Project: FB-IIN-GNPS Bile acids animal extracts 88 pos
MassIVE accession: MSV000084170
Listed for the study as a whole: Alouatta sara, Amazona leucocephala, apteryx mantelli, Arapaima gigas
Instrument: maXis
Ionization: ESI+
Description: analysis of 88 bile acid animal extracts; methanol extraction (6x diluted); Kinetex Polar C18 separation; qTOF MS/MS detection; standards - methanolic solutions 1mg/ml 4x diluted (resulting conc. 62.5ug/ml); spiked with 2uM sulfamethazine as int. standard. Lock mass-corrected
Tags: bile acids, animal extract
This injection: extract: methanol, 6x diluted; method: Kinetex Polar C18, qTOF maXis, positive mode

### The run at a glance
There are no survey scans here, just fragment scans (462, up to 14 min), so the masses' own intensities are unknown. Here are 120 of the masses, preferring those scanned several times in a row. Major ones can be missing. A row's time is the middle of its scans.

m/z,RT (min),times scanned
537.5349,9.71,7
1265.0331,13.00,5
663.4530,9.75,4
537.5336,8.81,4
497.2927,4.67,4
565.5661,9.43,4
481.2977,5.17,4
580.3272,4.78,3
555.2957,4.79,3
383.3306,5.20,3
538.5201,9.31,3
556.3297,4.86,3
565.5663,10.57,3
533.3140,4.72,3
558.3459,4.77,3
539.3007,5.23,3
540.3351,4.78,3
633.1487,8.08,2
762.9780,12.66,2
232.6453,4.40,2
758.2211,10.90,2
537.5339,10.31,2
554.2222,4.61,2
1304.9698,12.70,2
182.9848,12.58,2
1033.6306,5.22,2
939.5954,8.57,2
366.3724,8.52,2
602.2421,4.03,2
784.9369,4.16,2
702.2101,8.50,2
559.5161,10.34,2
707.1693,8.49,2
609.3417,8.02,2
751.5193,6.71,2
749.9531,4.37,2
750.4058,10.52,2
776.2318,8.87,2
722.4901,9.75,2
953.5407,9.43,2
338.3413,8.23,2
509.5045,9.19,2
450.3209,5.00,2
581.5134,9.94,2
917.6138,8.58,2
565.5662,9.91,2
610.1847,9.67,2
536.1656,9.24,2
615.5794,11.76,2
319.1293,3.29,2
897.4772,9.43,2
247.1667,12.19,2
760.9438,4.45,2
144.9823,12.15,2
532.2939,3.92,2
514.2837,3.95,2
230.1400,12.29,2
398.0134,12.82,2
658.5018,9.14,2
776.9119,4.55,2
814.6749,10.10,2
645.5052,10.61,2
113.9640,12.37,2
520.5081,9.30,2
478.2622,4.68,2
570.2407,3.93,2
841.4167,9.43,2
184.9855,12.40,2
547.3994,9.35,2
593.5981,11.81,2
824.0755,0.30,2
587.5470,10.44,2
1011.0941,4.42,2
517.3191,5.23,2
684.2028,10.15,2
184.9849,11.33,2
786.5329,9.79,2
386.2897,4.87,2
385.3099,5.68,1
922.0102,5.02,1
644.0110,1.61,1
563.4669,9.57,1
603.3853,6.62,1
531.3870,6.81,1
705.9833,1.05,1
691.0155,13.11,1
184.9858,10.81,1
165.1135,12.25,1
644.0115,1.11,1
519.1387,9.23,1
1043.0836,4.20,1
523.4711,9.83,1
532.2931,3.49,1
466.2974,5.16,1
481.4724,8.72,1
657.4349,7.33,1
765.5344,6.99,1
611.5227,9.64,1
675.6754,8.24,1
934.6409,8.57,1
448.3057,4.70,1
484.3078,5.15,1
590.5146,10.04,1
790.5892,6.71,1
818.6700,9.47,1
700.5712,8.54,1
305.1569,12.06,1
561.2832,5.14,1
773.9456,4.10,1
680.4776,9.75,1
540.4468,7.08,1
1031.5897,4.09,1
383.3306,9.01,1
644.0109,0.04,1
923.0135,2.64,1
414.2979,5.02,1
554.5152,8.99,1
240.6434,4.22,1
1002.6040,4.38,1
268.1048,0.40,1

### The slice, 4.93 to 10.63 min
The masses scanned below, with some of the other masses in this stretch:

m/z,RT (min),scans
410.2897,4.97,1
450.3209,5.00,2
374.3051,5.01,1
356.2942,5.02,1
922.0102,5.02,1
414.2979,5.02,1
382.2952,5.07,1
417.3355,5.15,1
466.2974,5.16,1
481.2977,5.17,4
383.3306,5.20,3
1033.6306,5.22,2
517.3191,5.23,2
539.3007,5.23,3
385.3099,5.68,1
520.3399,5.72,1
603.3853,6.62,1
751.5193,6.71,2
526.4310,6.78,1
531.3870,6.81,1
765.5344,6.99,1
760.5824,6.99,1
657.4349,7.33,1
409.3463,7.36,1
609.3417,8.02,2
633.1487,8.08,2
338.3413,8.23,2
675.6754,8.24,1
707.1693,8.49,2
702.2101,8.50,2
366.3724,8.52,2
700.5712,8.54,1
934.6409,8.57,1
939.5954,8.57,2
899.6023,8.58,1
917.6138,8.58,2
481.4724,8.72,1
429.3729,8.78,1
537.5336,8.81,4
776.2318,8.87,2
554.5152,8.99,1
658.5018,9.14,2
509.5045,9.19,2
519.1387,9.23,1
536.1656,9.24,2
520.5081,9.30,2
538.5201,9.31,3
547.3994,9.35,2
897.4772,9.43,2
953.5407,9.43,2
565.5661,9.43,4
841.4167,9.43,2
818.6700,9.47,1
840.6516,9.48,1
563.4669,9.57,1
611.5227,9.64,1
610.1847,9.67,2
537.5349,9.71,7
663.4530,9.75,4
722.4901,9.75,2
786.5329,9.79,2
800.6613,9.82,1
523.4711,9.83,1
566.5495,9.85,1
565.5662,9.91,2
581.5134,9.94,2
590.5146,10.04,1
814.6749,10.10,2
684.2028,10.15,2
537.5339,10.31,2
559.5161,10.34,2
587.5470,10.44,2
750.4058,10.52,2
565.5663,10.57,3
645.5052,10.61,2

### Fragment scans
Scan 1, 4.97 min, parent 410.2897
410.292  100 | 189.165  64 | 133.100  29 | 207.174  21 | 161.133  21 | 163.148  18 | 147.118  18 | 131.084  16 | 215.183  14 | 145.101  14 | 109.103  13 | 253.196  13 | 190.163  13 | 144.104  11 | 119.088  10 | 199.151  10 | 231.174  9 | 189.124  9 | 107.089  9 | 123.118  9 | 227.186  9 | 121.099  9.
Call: Best ion formula, uncertain: C23H40NO5+.

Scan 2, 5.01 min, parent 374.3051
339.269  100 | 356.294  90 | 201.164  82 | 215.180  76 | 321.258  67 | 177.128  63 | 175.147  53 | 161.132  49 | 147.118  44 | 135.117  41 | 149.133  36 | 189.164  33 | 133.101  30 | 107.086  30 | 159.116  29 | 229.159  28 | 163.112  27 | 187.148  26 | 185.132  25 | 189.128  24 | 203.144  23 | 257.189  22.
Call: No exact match. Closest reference: glycodeoxycholic acid, CC(CCC(=O)NCC(=O)O)C1CCC2C3CCC4CC(O)CCC4(C)C3CC(O)C12C ([M+H-H2O]+ 432.3108), shifted by -58.0055 (-C2H2O2). (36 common, 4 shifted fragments) That gives C24H40NO2+. The scaffold is a hypothesis.
Assigned peaks: 107.086 C8H11+; 133.101 C10H13+; 135.117 C10H15+; 149.133 C11H17+; 159.116 C12H15+; 161.132 C12H17+; 175.147 C13H19+; 177.128 C12H17O+; 185.132 C14H17+; 187.148 C14H19+; 189.128 C13H17O+; 189.164 C14H21+; 201.164 C15H21+; 215.180 C16H23+; 229.159 C16H21O+; 257.189 C18H25O+; 321.258 C24H33+ loss of 2 H2O + NH3; 339.269 C24H35O+ loss of H2O + NH3; 356.294 C24H38NO+ loss of H2O

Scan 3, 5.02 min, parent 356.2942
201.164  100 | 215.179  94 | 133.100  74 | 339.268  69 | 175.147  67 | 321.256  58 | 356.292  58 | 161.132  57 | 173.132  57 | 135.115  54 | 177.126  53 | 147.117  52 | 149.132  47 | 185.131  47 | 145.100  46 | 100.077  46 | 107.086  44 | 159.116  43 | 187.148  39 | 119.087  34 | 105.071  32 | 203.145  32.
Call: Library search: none. No confident formula. Neutral losses: NH3 to 339.268, H2O + NH3 to 321.256. By mass alone: 173.132 C13H17+, 161.132 C12H17+, 159.116 C12H15+, 149.132 C11H17+, 147.117 C11H15+, 145.100 C11H13+, 107.086 C8H11+.

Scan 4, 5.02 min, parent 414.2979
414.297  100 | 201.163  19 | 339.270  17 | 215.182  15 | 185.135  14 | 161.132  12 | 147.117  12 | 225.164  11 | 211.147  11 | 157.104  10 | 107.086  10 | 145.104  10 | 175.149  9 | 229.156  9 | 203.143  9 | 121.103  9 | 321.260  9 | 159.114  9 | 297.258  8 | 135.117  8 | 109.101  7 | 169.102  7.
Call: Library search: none. No confident formula. By mass alone: 161.132 C12H17+, 147.117 C11H15+, 135.117 C10H15+, 109.101 C8H13+, 107.086 C8H11+.

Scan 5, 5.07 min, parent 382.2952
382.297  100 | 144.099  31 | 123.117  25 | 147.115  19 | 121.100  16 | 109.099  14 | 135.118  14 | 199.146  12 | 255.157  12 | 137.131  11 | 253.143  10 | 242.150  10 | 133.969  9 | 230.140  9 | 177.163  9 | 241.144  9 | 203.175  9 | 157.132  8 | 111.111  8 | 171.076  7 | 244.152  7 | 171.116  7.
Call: Best ion formula, uncertain: C22H40NO4+.

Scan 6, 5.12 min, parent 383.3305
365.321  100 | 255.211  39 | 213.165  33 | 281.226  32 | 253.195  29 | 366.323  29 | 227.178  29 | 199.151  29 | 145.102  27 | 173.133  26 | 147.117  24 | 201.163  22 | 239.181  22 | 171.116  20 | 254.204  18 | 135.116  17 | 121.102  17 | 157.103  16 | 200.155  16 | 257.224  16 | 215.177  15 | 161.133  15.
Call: The ion is C27H43O+. Estimated probability 1.00. Class: Steroids and steroid derivatives. Possibly formed in the source.
Assigned peaks: 135.116 C10H15+; 145.102 C11H13+; 147.117 C11H15+; 161.133 C12H17+; 171.116 C13H15+; 173.133 C13H17+; 253.195 C19H25+; 254.204 C19H26+•; 255.211 C19H27+; 281.226 C21H29+; 365.321 C27H41+ loss of H2O

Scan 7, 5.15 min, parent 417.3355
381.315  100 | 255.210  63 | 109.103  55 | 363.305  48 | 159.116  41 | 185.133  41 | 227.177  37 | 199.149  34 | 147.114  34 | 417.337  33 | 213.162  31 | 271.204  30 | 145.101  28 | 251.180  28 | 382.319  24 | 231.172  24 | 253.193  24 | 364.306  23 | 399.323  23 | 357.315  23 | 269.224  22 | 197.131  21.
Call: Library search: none. No confident formula. Neutral losses: 2 H2O to 381.315, 3 H2O to 363.305, C2H4O2 to 357.315. By mass alone: 145.101 C11H13+.

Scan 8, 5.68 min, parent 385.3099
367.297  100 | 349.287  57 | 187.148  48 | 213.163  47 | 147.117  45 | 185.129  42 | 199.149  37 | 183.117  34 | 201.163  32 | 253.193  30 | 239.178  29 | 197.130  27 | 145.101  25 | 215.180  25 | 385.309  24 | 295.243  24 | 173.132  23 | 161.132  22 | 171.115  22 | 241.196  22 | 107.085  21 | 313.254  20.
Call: C26H41O2+; most likely C26H44O4 as [M+H-2H2O]+. No structure assigned. Estimated probability 0.85. Class: Steroids and steroid derivatives.
Assigned peaks: 107.085 C8H11+; 145.101 C11H13+; 147.117 C11H15+; 161.132 C12H17+; 173.132 C13H17+; 183.117 C14H15+; 187.148 C14H19+; 201.163 C15H21+; 213.163 C16H21+; 215.180 C16H23+; 239.178 C18H23+; 295.243 C22H31+ loss of C4H10O2; 349.287 C26H37+ loss of 2 H2O; 385.309 C26H41O2+ precursor
Ranked candidates for C26H44O4 [M+H-2H2O]+: 0.46 CCC(=O)CCC(C)C1CCC2C3C(O)CC4CC(O)CCC4(C)C3CC(O)C12C; 0.05 CC(=O)CCC(C)C1CCC2C3C(O)CC4(C)CC(O)CCC4(C)C3CC(O)C12C; 0.49 other

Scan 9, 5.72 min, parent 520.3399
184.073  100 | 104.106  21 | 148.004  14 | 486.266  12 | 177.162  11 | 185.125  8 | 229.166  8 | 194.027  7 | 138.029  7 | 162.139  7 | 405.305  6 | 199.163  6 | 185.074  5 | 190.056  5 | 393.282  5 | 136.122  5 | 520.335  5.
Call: LPC 18:2, C26H50NO7P, [M+H]+; lysophosphatidylcholine by its class-specific fragments.
Assigned peaks: 104.106 C5H14NO+; 184.073 C5H15NO4P+; 520.335 C26H51NO7P+ precursor

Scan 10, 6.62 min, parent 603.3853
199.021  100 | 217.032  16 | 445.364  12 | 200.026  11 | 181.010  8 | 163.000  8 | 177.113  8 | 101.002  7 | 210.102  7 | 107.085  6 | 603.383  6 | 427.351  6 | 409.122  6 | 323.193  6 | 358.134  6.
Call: Best ion formula, uncertain: C33H56NaO8+. Estimated probability 0.73.
Assigned peaks: 107.085 C8H11+; 163.000 C6H4NaO4+; 181.010 C6H6NaO5+; 199.021 C6H8NaO6+; 217.032 C6H10NaO7+; 445.364 C27H50NaO3+; 603.383 C33H56NaO8+ precursor

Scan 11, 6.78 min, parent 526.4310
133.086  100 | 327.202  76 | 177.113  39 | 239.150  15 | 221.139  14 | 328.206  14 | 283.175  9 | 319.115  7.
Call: C27H60NO8+; most likely C27H56O8 as [M+NH4]+. No structure assigned. Estimated probability 0.97. Class: Organooxygen compounds.
Assigned peaks: 239.150 C13H21NO3+•; 283.175 C12H27O7+; 327.202 C14H31O8+
Ranked candidates for C27H56O8 [M+NH4]+: 0.17 CCCCCCCCCCCCCOCCOCCOCCOCCOCCOCCOCCO; 0.09 CCCCCCCCCCCC(C)OCCOCCOCCOCCOCCOCCOCCO (in silico); 0.74 other

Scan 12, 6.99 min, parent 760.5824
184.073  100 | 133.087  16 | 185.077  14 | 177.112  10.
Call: Lipid: PC 34:1 (C42H82NO8P, [M+H]+).
Assigned peaks: 184.073 C5H15NO4P+

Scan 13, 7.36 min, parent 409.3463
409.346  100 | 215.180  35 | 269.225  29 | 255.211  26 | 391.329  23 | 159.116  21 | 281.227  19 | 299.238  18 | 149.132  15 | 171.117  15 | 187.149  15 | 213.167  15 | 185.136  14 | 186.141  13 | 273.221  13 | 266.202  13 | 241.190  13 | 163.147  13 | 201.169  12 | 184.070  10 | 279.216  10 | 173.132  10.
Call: The ion is C29H45O+.

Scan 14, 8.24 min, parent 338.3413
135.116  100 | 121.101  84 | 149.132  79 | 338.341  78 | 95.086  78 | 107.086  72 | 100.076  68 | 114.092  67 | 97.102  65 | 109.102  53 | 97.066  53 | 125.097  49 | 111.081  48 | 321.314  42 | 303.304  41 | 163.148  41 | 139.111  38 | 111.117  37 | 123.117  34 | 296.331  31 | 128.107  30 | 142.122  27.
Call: C22H43NO, seen as [M+H]+: FA 22:1 amide. Double-bond position and branching are not determined. Belongs to fatty acid amide.
Assigned peaks: 95.086 C7H11+; 97.102 C7H13+; 100.076 C5H10NO+; 107.086 C8H11+; 109.102 C8H13+; 111.117 C8H15+; 114.092 C6H12NO+; 121.101 C9H13+; 123.117 C9H15+; 125.097 C8H13O+; 128.107 C7H14NO+; 135.116 C10H15+; 139.111 C9H15O+; 142.122 C8H16NO+; 149.132 C11H17+; 163.148 C12H19+; 296.331 C20H42N+ loss of C2H2O; 303.304 C22H39+ loss of H2O + NH3; 321.314 C22H41O+ loss of NH3; 338.341 C22H44NO+ precursor

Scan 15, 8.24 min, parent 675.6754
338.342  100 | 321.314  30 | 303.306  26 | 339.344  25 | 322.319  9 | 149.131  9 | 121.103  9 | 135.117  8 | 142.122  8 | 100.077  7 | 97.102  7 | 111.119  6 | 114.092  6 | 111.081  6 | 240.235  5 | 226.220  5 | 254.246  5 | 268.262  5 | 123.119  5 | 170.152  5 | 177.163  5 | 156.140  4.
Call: Appears at about the same time as scan 14, and together they fit one molecule, C22H43NO, as [M+H]+ there and [2M+H]+ here. That would make the ion C44H87N2O2+.
Assigned peaks: 97.102 C7H13+; 111.081 C7H11O+; 114.092 C6H12NO+; 135.117 C10H15+; 142.122 C8H16NO+; 177.163 C13H21+; 303.306 C22H39+; 321.314 C22H41O+; 338.342 C22H44NO+

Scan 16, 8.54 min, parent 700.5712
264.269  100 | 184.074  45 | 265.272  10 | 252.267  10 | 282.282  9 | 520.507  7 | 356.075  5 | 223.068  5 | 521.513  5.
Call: HexCer 18:1;O2/16:0, C40H77NO8, [M+H]+; hexosylceramide by its class-specific fragments. Double-bond positions are not determined.
Assigned peaks: 252.267 C17H34N+; 264.269 C18H34N+; 520.507 C34H66NO2+

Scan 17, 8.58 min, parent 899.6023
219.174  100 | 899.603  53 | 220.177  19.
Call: Best ion formula, uncertain: C56H83O9+. Estimated probability 0.67.
Assigned peaks: 219.174 C15H23O+; 899.603 C56H83O9+ precursor
Ranked candidates for C56H84O10 [M+H-H2O]+: 0.32 CC(C)(C)c1cc(CCC(=O)OCC(CO)(COC(=O)CCc2cc(C(C)(C)C)c(O)c(C(C)(C)C)c2)COC(=O)CCc2cc(C(C)(C)C)c(O)c(C(C)(C)C)c2)cc(C(C)(C)C)c1O; 0.68 other

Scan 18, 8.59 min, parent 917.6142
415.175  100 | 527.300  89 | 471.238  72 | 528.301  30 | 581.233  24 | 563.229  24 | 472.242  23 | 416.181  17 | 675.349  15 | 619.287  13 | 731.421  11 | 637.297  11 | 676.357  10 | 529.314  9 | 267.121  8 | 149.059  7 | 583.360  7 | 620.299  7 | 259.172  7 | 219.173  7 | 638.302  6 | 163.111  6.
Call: [M+H]+ of C56H84O10, probably CC(C)(C)c1cc(CCC(=O)OCC(CO)(COC(=O)CCc2cc(C(C)(C)C)c(O)c(C(C)(C)C)c2)COC(=O)CCc2cc(C(C)(C)C)c(O)c(C(C)(C)C)c2)cc(C(C)(C)C)c1O. Estimated probability 0.71.
Assigned peaks: 149.059 C9H9O2+; 163.111 C11H15O+; 219.173 C15H23O+; 415.175 C23H27O7+; 416.181 C23H28O7+•; 471.238 C27H35O7+; 527.300 C31H43O7+; 529.314 C31H45O7+; 563.229 C32H35O9+; 583.360 C35H51O7+; 619.287 C36H43O9+
Ranked candidates for C56H84O10 [M+H]+: 0.71 CC(C)(C)c1cc(CCC(=O)OCC(CO)(COC(=O)CCc2cc(C(C)(C)C)c(O)c(C(C)(C)C)c2)COC(=O)CCc2cc(C(C)(C)C)c(O)c(C(C)(C)C)c2)cc(C(C)(C)C)c1O; 0.29 other

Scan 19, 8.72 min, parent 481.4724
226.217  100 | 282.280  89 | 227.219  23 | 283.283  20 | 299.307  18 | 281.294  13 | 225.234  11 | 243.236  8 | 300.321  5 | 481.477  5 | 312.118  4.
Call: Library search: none. Ranked ion formulas (unconfirmed): C30H61N2O2+ 0.62. The first would be C30H60N2O2 as [M+H]+. If C30H61N2O2+: assigned ions: 282.280 C18H36NO+, 281.294 C18H37N2+, 226.217 C14H28NO+.

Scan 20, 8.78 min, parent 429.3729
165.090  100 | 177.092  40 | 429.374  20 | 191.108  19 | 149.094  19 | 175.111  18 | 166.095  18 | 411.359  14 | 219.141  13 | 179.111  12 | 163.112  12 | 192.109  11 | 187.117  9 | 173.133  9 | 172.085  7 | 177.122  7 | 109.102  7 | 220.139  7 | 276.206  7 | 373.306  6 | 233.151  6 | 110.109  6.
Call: The ion is C29H49O2+. Estimated probability 0.98.
Assigned peaks: 109.102 C8H13+; 163.112 C11H15O+; 165.090 C10H13O2+; 173.133 C13H17+; 175.111 C12H15O+; 177.092 C11H13O2+; 429.374 C29H49O2+ precursor

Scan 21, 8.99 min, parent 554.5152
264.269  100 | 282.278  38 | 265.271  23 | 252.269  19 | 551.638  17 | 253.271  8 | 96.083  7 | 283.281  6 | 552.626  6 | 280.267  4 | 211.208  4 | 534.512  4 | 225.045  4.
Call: Tentatively the lipid Cer 34:1;O3 (C34H67NO4, [M+H]+). Estimated probability 0.53.
Assigned peaks: 252.269 C17H34N+; 264.269 C18H34N+; 282.278 C18H36NO+

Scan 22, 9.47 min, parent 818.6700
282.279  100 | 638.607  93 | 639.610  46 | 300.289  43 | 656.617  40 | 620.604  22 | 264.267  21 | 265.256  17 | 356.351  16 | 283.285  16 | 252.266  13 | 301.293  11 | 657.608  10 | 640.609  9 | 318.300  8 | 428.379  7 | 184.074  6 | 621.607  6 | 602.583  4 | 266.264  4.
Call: C46H92NO10+; most likely C46H91NO10 as [M+H]+. No structure assigned. Estimated probability 0.95. Class: Sphingolipids.
Assigned peaks: 264.267 C18H34N+; 282.279 C18H36NO+; 300.289 C18H38NO2+; 318.300 C18H40NO3+; 356.351 C22H46NO2+; 638.607 C40H80NO4+; 656.617 C40H82NO5+; 657.608 C43H79NO3+•

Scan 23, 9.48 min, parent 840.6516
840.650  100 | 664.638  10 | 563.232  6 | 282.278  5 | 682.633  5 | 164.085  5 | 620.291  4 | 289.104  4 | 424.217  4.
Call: Comes out with scan 22, and the two masses fit one molecule, C46H91NO10, as [M+H]+ there and [M+Na]+ here. Lipid HexCer 40:0;O4 (C46H91NO10, [M+Na]+); chains and positions are not fixed. This ion alone may not settle the call. Estimated probability 0.92.
Assigned peaks: 282.278 C18H36NO+; 682.633 C42H84NO5+; 840.650 C46H91NNaO10+ precursor

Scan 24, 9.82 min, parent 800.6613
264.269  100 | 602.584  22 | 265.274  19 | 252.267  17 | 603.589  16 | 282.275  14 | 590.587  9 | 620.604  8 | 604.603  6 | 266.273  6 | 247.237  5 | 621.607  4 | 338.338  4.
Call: C46H90NO9+; most likely C46H89NO9 as [M+H]+. No structure assigned. Estimated probability 0.98.
Assigned peaks: 252.267 C17H34N+; 264.269 C18H34N+; 590.587 C39H76NO2+; 602.584 C40H76NO2+; 604.603 C40H78NO2+

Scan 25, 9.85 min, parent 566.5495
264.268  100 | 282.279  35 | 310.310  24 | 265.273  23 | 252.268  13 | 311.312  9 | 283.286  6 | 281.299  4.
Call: Level 3: Cer 18:1;O2/18:0 | C36H71NO3 | [M+H]+.
Assigned peaks: 252.268 C17H34N+; 264.268 C18H34N+; 282.279 C18H36NO+; 310.310 C20H40NO+

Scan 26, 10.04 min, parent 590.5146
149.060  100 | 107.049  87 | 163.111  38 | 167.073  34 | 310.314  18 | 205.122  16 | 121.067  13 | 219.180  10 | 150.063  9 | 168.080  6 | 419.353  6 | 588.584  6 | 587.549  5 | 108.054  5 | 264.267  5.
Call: The ion is C37H68NO4+. Estimated probability 0.96.
Assigned peaks: 107.049 C7H7O+; 149.060 C9H9O2+; 163.111 C11H15O+; 167.073 C12H9N+•; 168.080 C12H10N+; 205.122 C13H17O2+; 264.267 C18H34N+; 419.353 C27H47O3+

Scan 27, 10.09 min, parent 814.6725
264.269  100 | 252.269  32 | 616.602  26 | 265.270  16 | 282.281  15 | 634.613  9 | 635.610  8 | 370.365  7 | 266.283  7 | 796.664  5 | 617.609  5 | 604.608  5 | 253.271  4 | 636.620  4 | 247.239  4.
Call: Lipid HexCer 41:1;O3 (C47H91NO9, [M+H]+); chains and positions are not fixed. Estimated probability 0.92.
Assigned peaks: 252.269 C17H34N+; 264.269 C18H34N+; 266.283 C18H36N+; 616.602 C41H78NO2+; 634.613 C41H80NO3+; 635.610 C45H79O+; 796.664 C47H90NO8+ loss of H2O

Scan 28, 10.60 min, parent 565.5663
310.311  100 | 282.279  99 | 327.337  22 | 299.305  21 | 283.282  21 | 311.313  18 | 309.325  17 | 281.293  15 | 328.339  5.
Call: C36H73N2O2+; most likely C36H72N2O2 as [M+H]+. No structure assigned. Estimated probability 0.99. Class: Fatty Acyls.
Assigned peaks: 282.279 C18H36NO+; 299.305 C18H39N2O+; 309.325 C20H41N2+; 310.311 C20H40NO+; 327.337 C20H43N2O+
Ranked candidates for C36H72N2O2 [M+H]+: 0.52 N-[2-(hexadecanoylamino)ethyl]octadecanamide, CCCCCCCCCCCCCCCCCC(=O)NCCNC(=O)CCCCCCCCCCCCCCC; 0.48 other

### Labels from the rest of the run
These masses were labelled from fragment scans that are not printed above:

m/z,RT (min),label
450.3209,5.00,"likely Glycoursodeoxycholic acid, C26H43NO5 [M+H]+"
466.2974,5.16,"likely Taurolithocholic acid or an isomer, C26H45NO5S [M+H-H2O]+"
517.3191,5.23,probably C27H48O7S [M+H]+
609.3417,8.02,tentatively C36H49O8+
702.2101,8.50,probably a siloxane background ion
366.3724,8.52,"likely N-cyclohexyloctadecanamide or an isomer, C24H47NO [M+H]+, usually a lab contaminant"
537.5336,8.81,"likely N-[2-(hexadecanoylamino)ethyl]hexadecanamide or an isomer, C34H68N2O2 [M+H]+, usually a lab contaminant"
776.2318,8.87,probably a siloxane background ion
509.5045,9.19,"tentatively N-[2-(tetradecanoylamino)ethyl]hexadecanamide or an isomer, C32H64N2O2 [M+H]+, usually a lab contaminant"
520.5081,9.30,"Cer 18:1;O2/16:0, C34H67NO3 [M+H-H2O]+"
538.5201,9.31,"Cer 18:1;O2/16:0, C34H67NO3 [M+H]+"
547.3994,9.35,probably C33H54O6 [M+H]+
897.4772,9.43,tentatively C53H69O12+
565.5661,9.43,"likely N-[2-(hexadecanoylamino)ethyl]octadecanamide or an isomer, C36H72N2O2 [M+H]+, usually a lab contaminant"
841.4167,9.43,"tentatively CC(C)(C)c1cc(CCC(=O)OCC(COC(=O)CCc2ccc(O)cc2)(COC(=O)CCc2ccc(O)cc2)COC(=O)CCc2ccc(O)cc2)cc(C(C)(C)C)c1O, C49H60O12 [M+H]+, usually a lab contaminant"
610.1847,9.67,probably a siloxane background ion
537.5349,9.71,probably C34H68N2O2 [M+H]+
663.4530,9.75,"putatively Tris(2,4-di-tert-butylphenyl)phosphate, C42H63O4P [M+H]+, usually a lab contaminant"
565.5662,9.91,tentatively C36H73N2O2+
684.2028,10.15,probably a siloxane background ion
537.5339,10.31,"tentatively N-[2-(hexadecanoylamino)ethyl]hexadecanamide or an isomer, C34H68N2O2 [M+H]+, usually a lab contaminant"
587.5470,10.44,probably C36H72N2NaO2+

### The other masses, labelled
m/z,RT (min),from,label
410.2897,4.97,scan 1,tentatively C23H40NO5+
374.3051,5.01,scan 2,C24H40NO2+
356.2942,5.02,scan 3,unassigned
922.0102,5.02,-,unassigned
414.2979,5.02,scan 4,unassigned
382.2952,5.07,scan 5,tentatively C22H40NO4+
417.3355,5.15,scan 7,unassigned
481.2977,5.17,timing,probably [M+H-2H2O]+ of the molecule that gives 517.3191 (C27H48O7S)
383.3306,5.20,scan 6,C27H43O+
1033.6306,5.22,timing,probably [2M+H]+ of the molecule that gives 517.3191 (C27H48O7S)
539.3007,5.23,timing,probably [M+Na]+ of the molecule that gives 517.3191 (C27H48O7S)
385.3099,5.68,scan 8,probably C26H44O4 [M+H-2H2O]+
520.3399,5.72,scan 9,"LPC 18:2, C26H50NO7P [M+H]+"
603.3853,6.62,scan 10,tentatively C33H56NaO8+
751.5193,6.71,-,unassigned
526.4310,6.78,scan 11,probably C27H56O8 [M+NH4]+
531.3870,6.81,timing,probably [M+Na]+ of the molecule that gives 526.4310 (C27H56O8)
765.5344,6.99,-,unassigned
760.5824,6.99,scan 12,"PC 34:1, C42H82NO8P [M+H]+"
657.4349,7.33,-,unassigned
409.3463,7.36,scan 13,probably C29H45O+
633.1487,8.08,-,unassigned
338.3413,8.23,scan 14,"putatively FA 22:1 amide, C22H43NO [M+H]+, usually a lab contaminant"
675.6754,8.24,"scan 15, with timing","probably [2M+H]+ of the molecule that gives 338.3413 (putatively FA 22:1 amide), usually a lab contaminant"
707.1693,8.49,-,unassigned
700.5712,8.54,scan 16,"HexCer 18:1;O2/16:0, C40H77NO8 [M+H]+"
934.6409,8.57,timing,"probably [M+NH4]+ of the molecule that gives 917.6138 (C56H84O10), usually a lab contaminant"
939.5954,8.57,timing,"probably [M+Na]+ of the molecule that gives 917.6138 (C56H84O10), usually a lab contaminant"
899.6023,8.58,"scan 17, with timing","probably [M+H-H2O]+ of the molecule that gives 917.6138 (C56H84O10), usually a lab contaminant"
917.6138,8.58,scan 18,"likely CC(C)(C)c1cc(CCC(=O)OCC(CO)(COC(=O)CCc2cc(C(C)(C)C)c(O)c(C(C)(C)C)c2)COC(=O)CCc2cc(C(C)(C)C)c(O)c(C(C)(C)C)c2)cc(C(C)(C)C)c1O, C56H84O10 [M+H]+, usually a lab contaminant"
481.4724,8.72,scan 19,unassigned
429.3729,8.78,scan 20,C29H49O2+
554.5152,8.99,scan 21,"tentatively Cer 34:1;O3, C34H67NO4 [M+H]+"
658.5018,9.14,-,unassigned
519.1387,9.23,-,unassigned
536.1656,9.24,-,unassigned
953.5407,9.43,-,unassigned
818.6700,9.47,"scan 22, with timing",probably [M+H]+ of the molecule that gives 840.6516 (likely HexCer 40:0;O4)
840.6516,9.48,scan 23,"likely HexCer 40:0;O4, C46H91NO10 [M+Na]+"
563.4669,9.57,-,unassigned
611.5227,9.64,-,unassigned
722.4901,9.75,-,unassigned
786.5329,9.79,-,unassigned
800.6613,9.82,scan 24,probably C46H89NO9 [M+H]+
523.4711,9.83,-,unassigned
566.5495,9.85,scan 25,"Cer 18:1;O2/18:0, C36H71NO3 [M+H]+"
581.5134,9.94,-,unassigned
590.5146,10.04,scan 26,C37H68NO4+
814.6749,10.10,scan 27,"HexCer 41:1;O3, C47H91NO9 [M+H]+"
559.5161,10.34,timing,"probably [M+Na]+ of the molecule that gives 537.5339 (tentatively N-[2-(hexadecanoylamino)ethyl]hexadecanamide or an isomer), usually a lab contaminant"
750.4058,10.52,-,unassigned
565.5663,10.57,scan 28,probably C36H72N2O2 [M+H]+
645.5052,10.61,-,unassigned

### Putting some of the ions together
- At 5.23 min, 4 masses probably come from one molecule, C27H48O7S: 517.3191 [M+H]+, 539.3007 [M+Na]+, 481.2977 [M+H-2H2O]+ and 1033.6306 [2M+H]+.
- At 6.78 min, 2 masses probably come from one molecule, C27H56O8: 526.4310 [M+NH4]+ and 531.3870 [M+Na]+.
- At 8.23 min, 2 masses probably come from one molecule, putatively FA 22:1 amide (C22H43NO), usually a lab contaminant: 338.3413 [M+H]+ and 675.6754 [2M+H]+.
- At 8.58 min, 4 masses probably come from one molecule, likely CC(C)(C)c1cc(CCC(=O)OCC(CO)(COC(=O)CCc2cc(C(C)(C)C)c(O)c(C(C)(C)C)c2)COC(=O)CCc2cc(C(C)(C)C)c(O)c(C(C)(C)C)c2)cc(C(C)(C)C)c1O (C56H84O10), usually a lab contaminant: 917.6138 [M+H]+, 939.5954 [M+Na]+, 934.6409 [M+NH4]+ and 899.6023 [M+H-H2O]+.
- At 9.48 min, 2 masses probably come from one molecule, likely HexCer 40:0;O4 (C46H91NO10): 840.6516 [M+Na]+ and 818.6700 [M+H]+.
- At 10.31 min, 2 masses probably come from one molecule, tentatively N-[2-(hexadecanoylamino)ethyl]hexadecanamide or an isomer (C34H68N2O2), usually a lab contaminant: 537.5339 [M+H]+ and 559.5161 [M+Na]+.